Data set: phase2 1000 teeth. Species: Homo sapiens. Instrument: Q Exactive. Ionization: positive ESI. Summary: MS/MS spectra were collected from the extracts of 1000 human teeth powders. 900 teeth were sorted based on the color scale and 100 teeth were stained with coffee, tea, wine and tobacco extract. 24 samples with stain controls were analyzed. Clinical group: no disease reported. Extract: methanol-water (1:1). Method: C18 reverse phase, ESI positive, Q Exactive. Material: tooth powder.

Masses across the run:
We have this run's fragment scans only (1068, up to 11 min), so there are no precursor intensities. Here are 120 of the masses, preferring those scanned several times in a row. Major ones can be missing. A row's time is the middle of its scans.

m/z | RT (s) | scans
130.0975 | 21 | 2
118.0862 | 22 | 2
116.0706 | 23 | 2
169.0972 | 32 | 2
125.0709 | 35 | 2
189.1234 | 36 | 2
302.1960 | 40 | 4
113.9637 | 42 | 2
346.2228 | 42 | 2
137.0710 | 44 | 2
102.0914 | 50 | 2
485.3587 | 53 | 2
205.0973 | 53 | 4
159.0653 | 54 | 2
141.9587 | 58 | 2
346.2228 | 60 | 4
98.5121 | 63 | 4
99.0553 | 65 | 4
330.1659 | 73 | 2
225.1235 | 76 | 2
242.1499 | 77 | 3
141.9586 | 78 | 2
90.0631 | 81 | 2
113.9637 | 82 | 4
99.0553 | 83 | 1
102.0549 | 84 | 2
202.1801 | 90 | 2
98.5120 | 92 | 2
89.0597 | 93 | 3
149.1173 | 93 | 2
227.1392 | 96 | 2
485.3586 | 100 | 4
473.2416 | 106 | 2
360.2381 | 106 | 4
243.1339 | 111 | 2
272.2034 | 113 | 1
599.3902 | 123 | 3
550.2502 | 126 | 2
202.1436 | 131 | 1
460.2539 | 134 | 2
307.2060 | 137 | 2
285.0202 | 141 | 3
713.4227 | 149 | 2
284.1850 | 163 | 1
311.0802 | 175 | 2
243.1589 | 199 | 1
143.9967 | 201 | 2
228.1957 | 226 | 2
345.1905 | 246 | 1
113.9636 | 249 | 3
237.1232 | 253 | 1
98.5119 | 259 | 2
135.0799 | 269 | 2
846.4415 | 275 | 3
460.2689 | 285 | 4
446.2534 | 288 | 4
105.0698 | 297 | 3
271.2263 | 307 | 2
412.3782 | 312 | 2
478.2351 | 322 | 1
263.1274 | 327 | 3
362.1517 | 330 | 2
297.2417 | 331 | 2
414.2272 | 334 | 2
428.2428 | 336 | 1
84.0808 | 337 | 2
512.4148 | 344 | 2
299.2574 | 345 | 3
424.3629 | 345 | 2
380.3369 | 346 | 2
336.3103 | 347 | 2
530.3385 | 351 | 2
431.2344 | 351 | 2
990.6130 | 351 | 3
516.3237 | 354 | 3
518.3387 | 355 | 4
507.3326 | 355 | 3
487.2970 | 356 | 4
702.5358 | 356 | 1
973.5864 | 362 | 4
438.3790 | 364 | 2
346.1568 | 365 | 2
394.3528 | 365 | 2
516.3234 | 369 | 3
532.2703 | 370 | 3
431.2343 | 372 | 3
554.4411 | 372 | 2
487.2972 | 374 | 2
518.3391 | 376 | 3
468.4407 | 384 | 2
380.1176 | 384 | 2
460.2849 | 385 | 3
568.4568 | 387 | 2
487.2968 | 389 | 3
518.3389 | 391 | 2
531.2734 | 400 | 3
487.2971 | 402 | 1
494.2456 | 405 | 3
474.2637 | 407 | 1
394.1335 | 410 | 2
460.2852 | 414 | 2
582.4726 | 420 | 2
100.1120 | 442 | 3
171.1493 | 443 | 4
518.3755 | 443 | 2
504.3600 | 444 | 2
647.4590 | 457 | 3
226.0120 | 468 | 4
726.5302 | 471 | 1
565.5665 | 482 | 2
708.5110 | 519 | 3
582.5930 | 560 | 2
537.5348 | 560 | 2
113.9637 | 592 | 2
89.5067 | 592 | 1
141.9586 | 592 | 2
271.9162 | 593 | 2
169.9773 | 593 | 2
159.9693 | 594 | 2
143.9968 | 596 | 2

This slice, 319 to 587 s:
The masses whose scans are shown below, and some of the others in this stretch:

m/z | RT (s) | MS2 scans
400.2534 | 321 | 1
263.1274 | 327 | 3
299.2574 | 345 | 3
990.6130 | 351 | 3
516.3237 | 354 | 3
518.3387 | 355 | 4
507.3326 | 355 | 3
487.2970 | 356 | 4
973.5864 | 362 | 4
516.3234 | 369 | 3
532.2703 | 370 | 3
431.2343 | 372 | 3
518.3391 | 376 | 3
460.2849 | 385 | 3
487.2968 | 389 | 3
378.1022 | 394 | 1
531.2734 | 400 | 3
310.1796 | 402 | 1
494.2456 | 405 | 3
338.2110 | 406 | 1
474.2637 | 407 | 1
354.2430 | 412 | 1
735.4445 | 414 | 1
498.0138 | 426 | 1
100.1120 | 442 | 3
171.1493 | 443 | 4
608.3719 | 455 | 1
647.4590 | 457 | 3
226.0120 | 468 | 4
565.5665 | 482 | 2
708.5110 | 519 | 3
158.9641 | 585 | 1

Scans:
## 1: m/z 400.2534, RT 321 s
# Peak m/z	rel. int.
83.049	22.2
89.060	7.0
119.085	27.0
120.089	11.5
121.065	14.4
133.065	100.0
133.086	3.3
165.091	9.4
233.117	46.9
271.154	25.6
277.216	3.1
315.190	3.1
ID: [M+H]+ of C18H39O7P, probably Tri(butoxyethyl)phosphate, CCCCOCCOP(=O)(OCCOCCCC)OCCOCCCC. What was isolated is the M+1 isotope of that ion. Confidence 0.81.

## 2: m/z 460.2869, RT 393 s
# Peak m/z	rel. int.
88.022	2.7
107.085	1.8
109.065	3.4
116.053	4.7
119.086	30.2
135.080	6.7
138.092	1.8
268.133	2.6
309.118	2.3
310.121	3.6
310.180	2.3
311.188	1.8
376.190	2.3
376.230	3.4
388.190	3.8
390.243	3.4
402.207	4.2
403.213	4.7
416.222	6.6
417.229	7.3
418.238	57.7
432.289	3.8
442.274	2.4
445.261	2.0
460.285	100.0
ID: Small ions: 119.086 C9H11+. Tentative formulas, best first: C30H38NO3+, score 0.43. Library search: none.

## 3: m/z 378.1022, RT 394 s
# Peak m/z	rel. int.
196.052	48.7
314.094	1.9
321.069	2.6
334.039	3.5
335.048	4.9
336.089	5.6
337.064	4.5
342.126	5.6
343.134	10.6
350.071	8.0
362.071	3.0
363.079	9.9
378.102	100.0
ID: Losses from the precursor: C2H4 to 350.071, HCl to 342.126. Tentative formulas, best first: C20H22Cl2NO2+, score 0.45; C18H18ClFN3O3+, score 0.29. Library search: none.

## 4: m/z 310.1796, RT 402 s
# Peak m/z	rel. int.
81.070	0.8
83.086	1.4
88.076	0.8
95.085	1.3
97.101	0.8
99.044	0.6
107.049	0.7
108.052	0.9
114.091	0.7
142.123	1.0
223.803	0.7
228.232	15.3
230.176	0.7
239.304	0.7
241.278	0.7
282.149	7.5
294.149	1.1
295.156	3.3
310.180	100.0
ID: Best ion formula, uncertain: C20H24NO2+.

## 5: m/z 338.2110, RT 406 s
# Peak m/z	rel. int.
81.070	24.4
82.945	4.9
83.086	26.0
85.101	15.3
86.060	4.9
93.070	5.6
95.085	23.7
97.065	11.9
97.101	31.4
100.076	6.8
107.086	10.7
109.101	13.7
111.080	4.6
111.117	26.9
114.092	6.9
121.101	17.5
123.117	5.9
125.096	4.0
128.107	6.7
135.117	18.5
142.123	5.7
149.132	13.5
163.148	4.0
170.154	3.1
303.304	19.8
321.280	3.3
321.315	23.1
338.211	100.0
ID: Best ion formula, uncertain: C22H28NO2+. Confidence 0.61.
Annotated peaks: 81.070: C6H9+; 83.086: C6H11+; 85.101: C6H13+; 86.060: C4H8NO+; 93.070: C7H9+; 95.085: C7H11+; 97.065: C6H9O+; 97.101: C7H13+; 100.076: C5H10NO+; 107.086: C8H11+; 109.101: C8H13+; 111.080: C7H11O+; 111.117: C8H15+; 114.092: C6H12NO+; 121.101: C9H13+; 123.117: C9H15+; 125.096: C8H13O+; 128.107: C7H14NO+; 135.117: C10H15+; 142.123: C8H16NO+ (C14H12O lost); 149.132: C11H17+ (C11H11NO2 lost); 163.148: C12H19+ (C10H9NO2 lost); 170.154: C10H20NO+ (C12H8O lost); 338.211: precursor

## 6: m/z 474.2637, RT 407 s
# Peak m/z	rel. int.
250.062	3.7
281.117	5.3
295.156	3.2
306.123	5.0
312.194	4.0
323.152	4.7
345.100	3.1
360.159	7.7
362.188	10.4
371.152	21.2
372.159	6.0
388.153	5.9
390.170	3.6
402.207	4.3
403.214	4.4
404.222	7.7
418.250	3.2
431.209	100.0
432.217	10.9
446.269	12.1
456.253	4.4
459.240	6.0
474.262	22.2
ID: Best ion formula, uncertain: C30H36NO4+. Confidence 0.51.
Annotated peaks: 281.117: C18H17O3+ (C12H19NO lost); 360.159: C23H22NO3+ (C7H14O lost); 362.188: C24H26O3+•; 371.152: C24H21NO3+•; 372.159: C24H22NO3+ (C6H14O lost); 388.153: C24H22NO4+ (C6H14 lost); 402.207: C26H28NO3+ (C4H8O lost); 404.222: C26H30NO3+ (C4H6O lost); 431.209: C27H29NO4+•; 432.217: C27H30NO4+ (C3H6 lost); 446.269: C29H36NO3+ (CO lost); 456.253: C30H34NO3+ (H2O lost); 474.262: precursor

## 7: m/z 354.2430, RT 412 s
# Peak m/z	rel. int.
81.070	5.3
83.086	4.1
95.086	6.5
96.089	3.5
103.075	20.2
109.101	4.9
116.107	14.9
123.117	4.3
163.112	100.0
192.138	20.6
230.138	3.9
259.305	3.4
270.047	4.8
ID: C23H32NO2+; most likely C23H31NO2 as [M+H]+. No structure assigned. Confidence 0.85.
Annotated peaks: 81.070: C6H9+; 83.086: C6H11+; 95.086: C7H11+; 103.075: C5H11O2+; 109.101: C8H13+; 116.107: C6H14NO+; 123.117: C9H15+; 163.112: C11H15O+ (C12H17NO lost); 192.138: C12H18NO+ (C11H14O lost)

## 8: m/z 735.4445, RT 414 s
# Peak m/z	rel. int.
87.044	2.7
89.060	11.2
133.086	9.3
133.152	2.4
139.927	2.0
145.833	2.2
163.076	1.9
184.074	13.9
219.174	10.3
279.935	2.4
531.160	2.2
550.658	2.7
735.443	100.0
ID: Small ions: 133.086 C6H13O3+, 89.060 C4H9O2+, 87.044 C4H7O2+. Commonly read as 133.086 (polyethylene glycol unit), 89.060 (polyethylene glycol unit), though other structures fit. Tentative formulas, best first: C44H63O9+, score 0.20. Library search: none.

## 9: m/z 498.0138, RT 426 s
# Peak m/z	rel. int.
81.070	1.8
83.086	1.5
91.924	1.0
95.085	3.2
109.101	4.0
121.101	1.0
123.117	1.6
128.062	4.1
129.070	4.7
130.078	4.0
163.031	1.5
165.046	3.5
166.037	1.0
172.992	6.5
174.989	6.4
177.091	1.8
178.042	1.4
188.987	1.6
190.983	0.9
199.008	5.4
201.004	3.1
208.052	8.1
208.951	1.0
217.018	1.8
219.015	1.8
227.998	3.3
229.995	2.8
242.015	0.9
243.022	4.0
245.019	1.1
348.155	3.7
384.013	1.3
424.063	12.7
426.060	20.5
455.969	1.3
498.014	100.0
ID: Small ions: 129.070 C10H9+, 123.117 C9H15+, 121.101 C9H13+, 109.101 C8H13+, 95.085 C7H11+, 83.086 C6H11+, 81.070 C6H9+. No confident formula. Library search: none.

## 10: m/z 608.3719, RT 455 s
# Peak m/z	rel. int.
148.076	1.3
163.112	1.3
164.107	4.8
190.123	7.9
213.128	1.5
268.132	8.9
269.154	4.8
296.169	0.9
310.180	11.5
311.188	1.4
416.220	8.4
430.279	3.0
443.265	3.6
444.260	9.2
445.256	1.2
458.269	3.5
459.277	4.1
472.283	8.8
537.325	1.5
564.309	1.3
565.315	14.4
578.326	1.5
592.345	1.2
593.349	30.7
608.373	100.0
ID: Tentative formulas, best first: C33H55NO7P+, score 0.11. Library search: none.

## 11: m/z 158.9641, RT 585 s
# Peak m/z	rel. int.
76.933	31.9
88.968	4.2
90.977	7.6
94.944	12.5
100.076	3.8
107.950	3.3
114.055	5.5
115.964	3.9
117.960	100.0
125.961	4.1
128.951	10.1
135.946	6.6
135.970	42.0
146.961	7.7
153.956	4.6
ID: Reads as salt cluster ion. Confidence 0.80.

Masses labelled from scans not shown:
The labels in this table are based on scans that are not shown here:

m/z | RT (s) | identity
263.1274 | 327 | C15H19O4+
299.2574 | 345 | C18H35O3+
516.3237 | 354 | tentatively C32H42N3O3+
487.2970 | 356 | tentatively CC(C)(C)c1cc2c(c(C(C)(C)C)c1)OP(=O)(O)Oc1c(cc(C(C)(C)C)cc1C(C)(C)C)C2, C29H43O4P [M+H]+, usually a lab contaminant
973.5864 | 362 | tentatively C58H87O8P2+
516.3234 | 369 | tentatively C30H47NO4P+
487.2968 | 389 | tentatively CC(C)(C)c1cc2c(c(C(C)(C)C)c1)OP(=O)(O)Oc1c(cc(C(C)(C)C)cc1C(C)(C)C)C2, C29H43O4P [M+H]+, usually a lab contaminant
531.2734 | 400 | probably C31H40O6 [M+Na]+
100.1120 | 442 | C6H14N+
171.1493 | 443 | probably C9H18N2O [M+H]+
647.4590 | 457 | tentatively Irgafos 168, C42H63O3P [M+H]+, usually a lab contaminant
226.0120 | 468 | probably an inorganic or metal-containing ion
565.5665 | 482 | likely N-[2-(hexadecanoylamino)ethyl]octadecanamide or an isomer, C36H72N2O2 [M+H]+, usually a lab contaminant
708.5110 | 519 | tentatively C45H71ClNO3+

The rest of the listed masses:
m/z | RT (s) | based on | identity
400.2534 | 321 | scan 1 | perhaps an isotope peak of C18H40O7P+
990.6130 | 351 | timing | probably [2M+NH4]+ of the molecule that gives 487.2970 (C29H43O4P), usually a lab contaminant
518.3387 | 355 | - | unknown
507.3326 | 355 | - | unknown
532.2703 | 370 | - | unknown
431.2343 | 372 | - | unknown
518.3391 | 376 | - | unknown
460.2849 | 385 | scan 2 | unknown
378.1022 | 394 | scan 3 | unknown
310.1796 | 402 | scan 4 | tentatively C20H24NO2+
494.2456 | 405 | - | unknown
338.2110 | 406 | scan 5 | tentatively C22H28NO2+
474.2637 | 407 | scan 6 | tentatively C30H36NO4+
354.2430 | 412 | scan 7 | probably C23H31NO2 [M+H]+
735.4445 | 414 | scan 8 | unknown
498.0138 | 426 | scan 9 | unknown
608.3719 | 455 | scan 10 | unknown
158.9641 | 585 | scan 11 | probably a salt cluster ion

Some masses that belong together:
- At 356 s, 2 masses probably come from one molecule, tentatively CC(C)(C)c1cc2c(c(C(C)(C)C)c1)OP(=O)(O)Oc1c(cc(C(C)(C)C)cc1C(C)(C)C)C2 (C29H43O4P), usually a lab contaminant: 487.2970 [M+H]+ and 990.6130 [2M+NH4]+.